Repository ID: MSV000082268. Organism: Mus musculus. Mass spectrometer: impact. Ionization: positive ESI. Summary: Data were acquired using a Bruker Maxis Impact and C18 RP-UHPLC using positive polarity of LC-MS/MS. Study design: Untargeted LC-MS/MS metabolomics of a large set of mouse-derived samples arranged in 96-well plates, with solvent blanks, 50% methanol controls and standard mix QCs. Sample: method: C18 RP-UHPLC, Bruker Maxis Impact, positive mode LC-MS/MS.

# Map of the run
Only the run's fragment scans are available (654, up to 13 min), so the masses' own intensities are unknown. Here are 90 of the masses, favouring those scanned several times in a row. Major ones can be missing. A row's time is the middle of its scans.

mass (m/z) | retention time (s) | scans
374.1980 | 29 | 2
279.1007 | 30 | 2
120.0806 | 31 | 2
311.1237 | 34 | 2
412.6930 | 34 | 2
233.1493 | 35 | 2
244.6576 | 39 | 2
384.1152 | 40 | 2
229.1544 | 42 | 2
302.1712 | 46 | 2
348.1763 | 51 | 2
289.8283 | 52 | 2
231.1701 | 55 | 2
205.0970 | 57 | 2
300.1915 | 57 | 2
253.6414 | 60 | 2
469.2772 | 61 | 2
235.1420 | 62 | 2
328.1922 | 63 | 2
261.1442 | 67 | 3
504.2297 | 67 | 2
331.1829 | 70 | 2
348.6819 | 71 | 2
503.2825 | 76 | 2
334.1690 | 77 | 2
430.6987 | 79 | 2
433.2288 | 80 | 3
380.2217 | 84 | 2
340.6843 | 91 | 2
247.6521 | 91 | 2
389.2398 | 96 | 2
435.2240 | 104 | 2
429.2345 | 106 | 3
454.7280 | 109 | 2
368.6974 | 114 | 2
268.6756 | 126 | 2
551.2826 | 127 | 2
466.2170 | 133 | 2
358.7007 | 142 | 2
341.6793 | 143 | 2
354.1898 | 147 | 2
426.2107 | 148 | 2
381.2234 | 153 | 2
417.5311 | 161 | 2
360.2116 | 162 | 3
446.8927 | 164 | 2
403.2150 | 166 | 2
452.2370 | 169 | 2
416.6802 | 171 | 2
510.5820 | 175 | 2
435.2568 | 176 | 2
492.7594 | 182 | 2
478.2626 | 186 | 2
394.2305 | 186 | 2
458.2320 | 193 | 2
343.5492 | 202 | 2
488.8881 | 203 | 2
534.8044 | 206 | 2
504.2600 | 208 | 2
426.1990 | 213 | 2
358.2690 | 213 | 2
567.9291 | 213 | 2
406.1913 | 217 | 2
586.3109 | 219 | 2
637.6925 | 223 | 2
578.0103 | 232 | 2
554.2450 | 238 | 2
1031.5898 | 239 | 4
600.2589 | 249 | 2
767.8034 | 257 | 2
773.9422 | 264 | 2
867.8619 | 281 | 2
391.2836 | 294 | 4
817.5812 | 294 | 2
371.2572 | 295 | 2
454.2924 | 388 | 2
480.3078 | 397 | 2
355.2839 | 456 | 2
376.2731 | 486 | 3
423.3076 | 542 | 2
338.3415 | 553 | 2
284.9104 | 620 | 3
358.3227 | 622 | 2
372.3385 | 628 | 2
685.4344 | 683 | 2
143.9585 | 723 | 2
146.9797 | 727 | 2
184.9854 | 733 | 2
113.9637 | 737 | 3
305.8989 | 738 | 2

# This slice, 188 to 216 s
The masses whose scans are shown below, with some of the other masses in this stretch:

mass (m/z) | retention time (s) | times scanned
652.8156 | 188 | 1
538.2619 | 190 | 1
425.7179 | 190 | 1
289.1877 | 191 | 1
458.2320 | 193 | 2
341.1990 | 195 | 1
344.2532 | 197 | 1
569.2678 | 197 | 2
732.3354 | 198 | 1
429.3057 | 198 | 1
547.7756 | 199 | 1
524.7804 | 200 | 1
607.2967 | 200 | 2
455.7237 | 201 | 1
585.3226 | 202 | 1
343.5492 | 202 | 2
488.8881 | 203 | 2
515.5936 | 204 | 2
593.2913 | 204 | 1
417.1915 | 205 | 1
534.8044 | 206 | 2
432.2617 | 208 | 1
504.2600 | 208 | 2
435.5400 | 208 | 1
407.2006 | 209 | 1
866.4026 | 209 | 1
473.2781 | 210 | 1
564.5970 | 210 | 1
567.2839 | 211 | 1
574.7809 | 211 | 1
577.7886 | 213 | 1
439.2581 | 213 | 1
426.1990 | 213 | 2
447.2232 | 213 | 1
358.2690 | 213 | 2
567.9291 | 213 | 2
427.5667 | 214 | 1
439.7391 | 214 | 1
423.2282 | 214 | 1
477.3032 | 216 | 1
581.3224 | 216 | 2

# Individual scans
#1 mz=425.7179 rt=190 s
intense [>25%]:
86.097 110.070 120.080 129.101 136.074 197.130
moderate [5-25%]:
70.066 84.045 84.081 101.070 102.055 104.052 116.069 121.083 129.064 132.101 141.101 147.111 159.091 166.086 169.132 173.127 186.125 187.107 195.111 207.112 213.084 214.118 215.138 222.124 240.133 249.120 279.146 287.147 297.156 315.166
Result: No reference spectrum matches. No formula scored well. By mass alone: 166.086 C9H12NO2+, 159.091 C10H11N2+, 102.055 C4H8NO2+, 84.081 C5H10N+.

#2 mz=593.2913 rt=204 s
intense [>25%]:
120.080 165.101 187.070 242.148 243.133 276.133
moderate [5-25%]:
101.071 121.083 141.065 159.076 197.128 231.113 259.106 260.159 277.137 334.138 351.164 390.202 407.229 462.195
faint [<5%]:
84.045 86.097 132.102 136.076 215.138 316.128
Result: Ion formula probably C27H41N6O9+.
Annotated peaks: m/z 462.195 C21H28N5O7+; m/z 334.138 C16H20N3O5+; m/z 316.128 C16H18N3O4+; m/z 276.133 C14H18N3O3+; m/z 260.159 C11H22N3O4+; m/z 259.106 C14H15N2O3+; m/z 243.133 C11H19N2O4+; m/z 242.148 C11H20N3O3+; m/z 231.113 C13H15N2O2+; m/z 215.138 C10H19N2O3+; m/z 197.128 C10H17N2O2+; m/z 187.070 C7H11N2O4+; m/z 165.101 C9H13N2O+; m/z 159.076 C6H11N2O3+; m/z 141.065 C6H9N2O2+; m/z 132.102 C6H14NO2+; m/z 101.071 C4H9N2O+; m/z 86.097 C5H12N+; m/z 84.045 C4H6NO+

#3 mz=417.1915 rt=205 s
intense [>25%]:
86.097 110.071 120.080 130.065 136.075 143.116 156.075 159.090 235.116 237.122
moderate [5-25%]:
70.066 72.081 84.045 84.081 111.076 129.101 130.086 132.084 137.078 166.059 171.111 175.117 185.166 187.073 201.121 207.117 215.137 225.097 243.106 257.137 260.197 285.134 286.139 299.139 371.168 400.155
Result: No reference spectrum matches. No formula scored well. By mass alone: 130.086 C6H12NO2+, 130.065 C9H8N+, 86.097 C5H12N+, 84.045 C4H6NO+.

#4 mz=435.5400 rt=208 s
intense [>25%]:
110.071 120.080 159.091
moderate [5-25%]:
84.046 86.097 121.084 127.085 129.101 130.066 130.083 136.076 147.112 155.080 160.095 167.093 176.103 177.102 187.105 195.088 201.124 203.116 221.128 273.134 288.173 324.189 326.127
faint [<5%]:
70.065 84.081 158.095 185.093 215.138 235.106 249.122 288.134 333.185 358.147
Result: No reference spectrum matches. No formula scored well. By mass alone: 159.091 C10H11N2+, 136.076 C8H10NO+, 110.071 C5H8N3+, 86.097 C5H12N+.

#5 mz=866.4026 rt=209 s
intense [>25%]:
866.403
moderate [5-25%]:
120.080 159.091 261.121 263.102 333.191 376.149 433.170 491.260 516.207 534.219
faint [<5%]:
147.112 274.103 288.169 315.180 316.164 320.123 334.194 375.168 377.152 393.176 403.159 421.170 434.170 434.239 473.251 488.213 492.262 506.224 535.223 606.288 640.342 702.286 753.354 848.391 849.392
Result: Ion formula probably C41H56N9O12+.
Annotated peaks: m/z 866.403 C41H56N9O12+ (precursor); m/z 848.391 C41H54N9O11+ (H2O lost); m/z 316.164 C17H22N3O3+; m/z 288.169 C16H22N3O2+; m/z 159.091 C10H11N2+

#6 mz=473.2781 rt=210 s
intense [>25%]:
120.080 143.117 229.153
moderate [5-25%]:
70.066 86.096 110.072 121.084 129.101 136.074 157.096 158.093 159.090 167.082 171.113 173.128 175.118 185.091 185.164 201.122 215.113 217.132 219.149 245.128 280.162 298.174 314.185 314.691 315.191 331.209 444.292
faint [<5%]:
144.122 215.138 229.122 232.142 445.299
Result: Likely formula C22H40N4O5S ([M+H]+, ion C22H41N4O5S+). A better scan would help confirm this.
Annotated peaks: m/z 315.191 C15H27N2O5+; m/z 298.174 C14H24N3O4+; m/z 245.128 C14H17N2O2+; m/z 229.153 C11H21N2O3+; m/z 229.122 C15H17O2+; m/z 219.149 C13H19N2O+; m/z 217.132 C13H17N2O+; m/z 215.138 C10H19N2O3+; m/z 215.113 C8H15N4O3+; m/z 201.122 C9H17N2O3+; m/z 185.164 C10H21N2O+; m/z 185.091 C8H13N2O3+; m/z 175.118 C6H15N4O2+; m/z 173.128 C8H17N2O2+; m/z 171.113 C8H15N2O2+; m/z 158.093 C6H12N3O2+; m/z 157.096 C7H13N2O2+; m/z 143.117 C7H15N2O+; m/z 110.072 C5H8N3+; m/z 86.096 C5H12N+

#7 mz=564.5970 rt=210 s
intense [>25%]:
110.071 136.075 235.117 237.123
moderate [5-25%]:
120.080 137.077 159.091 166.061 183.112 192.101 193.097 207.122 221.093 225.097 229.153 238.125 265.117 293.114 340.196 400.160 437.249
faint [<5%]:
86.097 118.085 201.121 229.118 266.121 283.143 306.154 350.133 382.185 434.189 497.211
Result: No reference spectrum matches. No formula scored well. By mass alone: 159.091 C10H11N2+, 110.071 C5H8N3+.

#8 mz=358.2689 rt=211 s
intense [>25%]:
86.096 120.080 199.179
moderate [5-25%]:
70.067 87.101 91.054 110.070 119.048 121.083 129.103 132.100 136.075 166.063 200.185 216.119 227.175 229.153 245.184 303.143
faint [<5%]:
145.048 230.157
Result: Likely formula C18H35N3O4 ([M+H]+, ion C18H36N3O4+).
Structure candidates for C18H35N3O4 [M+H]+, most likely first: Leu-leu-leu, CC(C)CC(N)C(=O)NC(CC(C)C)C(=O)NC(CC(C)C)C(=O)O: 13%; Leu-Leu-Ile, CCC(C)C(NC(=O)C(CC(C)C)NC(=O)C(N)CC(C)C)C(=O)O: 4%; Ile-Ile-Ile, CCC(C)C(N)C(=O)NC(C(=O)NC(C(=O)O)C(C)CC)C(C)CC: 3%; other: 80%
Annotated peaks: m/z 229.153 C11H21N2O3+; m/z 227.175 C12H23N2O2+; m/z 199.179 C11H23N2O+; m/z 136.075 C8H10NO+; m/z 110.070 C5H8N3+; m/z 91.054 C7H7+; m/z 86.096 C5H12N+

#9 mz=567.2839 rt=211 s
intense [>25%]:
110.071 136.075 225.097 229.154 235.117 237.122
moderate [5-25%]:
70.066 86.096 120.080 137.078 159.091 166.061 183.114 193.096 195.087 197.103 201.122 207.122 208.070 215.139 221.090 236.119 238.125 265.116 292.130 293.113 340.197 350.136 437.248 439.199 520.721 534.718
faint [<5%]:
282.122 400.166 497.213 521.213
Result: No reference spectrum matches. No formula scored well. By mass alone: 159.091 C10H11N2+, 86.096 C5H12N+.

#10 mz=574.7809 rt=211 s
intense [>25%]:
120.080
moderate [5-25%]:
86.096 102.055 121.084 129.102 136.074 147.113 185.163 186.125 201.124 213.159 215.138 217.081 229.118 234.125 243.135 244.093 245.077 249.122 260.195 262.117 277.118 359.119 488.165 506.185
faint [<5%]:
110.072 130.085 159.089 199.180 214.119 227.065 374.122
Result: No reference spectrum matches. No formula scored well. By mass alone: 102.055 C4H8NO2+, 86.096 C5H12N+.

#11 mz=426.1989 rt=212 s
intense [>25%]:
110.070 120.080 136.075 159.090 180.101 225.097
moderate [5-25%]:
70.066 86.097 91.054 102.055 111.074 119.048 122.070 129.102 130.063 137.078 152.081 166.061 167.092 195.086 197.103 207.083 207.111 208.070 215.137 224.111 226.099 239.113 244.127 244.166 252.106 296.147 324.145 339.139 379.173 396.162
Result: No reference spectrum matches. No formula scored well. By mass alone: 159.090 C10H11N2+, 152.081 C7H10N3O+, 122.070 C6H8N3+, 110.070 C5H8N3+, 102.055 C4H8NO2+, 91.054 C7H7+, 86.097 C5H12N+.

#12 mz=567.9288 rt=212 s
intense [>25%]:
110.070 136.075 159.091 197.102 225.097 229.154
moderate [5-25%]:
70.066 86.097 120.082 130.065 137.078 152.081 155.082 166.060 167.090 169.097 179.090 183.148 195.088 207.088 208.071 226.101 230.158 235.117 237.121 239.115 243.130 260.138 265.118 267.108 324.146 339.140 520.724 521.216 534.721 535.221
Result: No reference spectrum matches. No formula scored well. By mass alone: 159.091 C10H11N2+, 152.081 C7H10N3O+, 130.065 C9H8N+, 110.070 C5H8N3+, 86.097 C5H12N+.

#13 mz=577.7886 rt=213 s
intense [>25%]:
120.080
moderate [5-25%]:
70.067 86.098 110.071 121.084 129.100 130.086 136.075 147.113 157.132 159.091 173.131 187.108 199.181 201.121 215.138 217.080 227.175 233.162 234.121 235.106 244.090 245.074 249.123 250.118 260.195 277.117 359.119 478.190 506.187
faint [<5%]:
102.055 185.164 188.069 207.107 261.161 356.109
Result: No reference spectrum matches. No formula scored well. By mass alone: 159.091 C10H11N2+, 130.086 C6H12NO2+.

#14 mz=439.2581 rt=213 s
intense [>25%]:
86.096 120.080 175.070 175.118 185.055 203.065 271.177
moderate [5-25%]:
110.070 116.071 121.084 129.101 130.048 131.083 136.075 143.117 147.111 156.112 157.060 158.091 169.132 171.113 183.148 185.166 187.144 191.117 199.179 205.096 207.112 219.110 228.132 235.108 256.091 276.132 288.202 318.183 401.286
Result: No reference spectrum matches. No formula scored well. By mass alone: 158.091 C6H12N3O2+, 157.060 C6H9N2O3+, 143.117 C7H15N2O+, 116.071 C5H10NO2+, 110.070 C5H8N3+, 86.096 C5H12N+.

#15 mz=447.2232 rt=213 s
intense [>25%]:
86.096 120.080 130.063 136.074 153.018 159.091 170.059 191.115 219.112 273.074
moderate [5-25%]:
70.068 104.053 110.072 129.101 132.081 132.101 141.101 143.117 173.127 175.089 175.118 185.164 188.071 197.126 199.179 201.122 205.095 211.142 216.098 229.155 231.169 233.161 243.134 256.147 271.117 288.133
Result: [M+H]+ of C22H30N4O6; a weak lead is CC(C)CC(N)C(=O)NC(CCC(=O)O)C(=O)NC(Cc1c[nH]c2ccccc12)C(=O)O or something close to it. A better scan would help confirm this.
Annotated peaks: m/z 288.133 C15H18N3O3+; m/z 273.074 C15H13O5+; m/z 231.169 C11H23N2O3+; m/z 219.112 C12H15N2O2+; m/z 216.098 C8H14N3O4+; m/z 211.142 C11H19N2O2+; m/z 201.122 C9H17N2O3+; m/z 199.179 C11H23N2O+; m/z 188.071 C11H10NO2+; m/z 185.164 C10H21N2O+; m/z 175.118 C6H15N4O2+; m/z 173.127 C8H17N2O2+; m/z 170.059 C11H8NO+; m/z 159.091 C10H11N2+; m/z 153.018 C7H5O4+; m/z 143.117 C7H15N2O+; m/z 141.101 C7H13N2O+; m/z 136.074 C6H8N4+•; m/z 132.101 C6H14NO2+; m/z 132.081 C9H10N+; m/z 86.096 C5H12N+

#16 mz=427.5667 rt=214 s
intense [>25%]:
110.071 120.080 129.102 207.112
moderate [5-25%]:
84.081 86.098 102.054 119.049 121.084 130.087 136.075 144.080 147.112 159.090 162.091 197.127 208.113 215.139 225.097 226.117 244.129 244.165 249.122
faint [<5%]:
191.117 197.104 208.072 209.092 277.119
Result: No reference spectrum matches. No formula scored well. By mass alone: 144.080 C10H10N+, 136.075 C8H10NO+, 102.054 C4H8NO2+.

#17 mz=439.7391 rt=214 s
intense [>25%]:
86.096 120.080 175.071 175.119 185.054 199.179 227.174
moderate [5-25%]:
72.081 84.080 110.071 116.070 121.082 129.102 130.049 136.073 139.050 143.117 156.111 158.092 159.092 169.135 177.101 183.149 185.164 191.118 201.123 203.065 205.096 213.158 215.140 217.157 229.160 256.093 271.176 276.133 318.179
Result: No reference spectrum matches. No formula scored well. By mass alone: 159.092 C10H11N2+, 158.092 C6H12N3O2+, 139.050 C6H7N2O2+, 130.049 C5H8NO3+, 116.070 C5H10NO2+, 86.096 C5H12N+, 84.080 C5H10N+, 72.081 C4H10N+.

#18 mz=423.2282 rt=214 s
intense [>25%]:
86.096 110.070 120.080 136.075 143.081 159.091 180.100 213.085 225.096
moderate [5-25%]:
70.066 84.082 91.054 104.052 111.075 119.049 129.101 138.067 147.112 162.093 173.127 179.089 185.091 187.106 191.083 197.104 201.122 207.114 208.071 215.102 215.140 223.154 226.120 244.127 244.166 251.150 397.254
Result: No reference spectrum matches. No formula scored well. By mass alone: 159.091 C10H11N2+, 143.081 C6H11N2O2+, 136.075 C8H10NO+, 110.070 C5H8N3+, 91.054 C7H7+, 86.096 C5H12N+, 70.066 C4H8N+.

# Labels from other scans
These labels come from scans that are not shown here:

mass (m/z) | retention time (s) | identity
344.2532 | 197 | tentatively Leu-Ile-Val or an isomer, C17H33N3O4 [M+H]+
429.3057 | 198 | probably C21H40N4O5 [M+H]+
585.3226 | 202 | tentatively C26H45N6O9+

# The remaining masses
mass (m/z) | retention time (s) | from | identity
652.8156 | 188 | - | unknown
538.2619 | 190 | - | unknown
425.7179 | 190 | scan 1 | unknown
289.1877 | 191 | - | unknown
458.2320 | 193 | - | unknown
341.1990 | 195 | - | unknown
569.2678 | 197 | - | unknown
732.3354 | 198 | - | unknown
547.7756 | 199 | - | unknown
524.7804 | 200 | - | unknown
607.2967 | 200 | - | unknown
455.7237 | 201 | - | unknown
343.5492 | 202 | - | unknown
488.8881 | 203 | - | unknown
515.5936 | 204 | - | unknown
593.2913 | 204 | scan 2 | tentatively C27H41N6O9+
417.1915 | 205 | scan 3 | unknown
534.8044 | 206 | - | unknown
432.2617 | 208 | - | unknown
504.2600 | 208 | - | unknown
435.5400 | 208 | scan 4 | unknown
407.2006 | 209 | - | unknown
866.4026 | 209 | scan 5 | tentatively C41H56N9O12+
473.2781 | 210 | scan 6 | probably C22H40N4O5S [M+H]+
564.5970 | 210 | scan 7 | unknown
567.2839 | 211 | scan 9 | unknown
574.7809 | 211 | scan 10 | unknown
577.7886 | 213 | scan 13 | unknown
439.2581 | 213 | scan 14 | unknown
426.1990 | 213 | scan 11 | unknown
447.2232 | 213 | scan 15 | tentatively CC(C)CC(N)C(=O)NC(CCC(=O)O)C(=O)NC(Cc1c[nH]c2ccccc12)C(=O)O or an isomer, C22H30N4O6 [M+H]+
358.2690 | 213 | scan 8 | probably C18H35N3O4 [M+H]+
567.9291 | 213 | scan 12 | unknown
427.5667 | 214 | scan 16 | unknown
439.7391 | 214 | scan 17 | unknown
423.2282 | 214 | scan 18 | unknown
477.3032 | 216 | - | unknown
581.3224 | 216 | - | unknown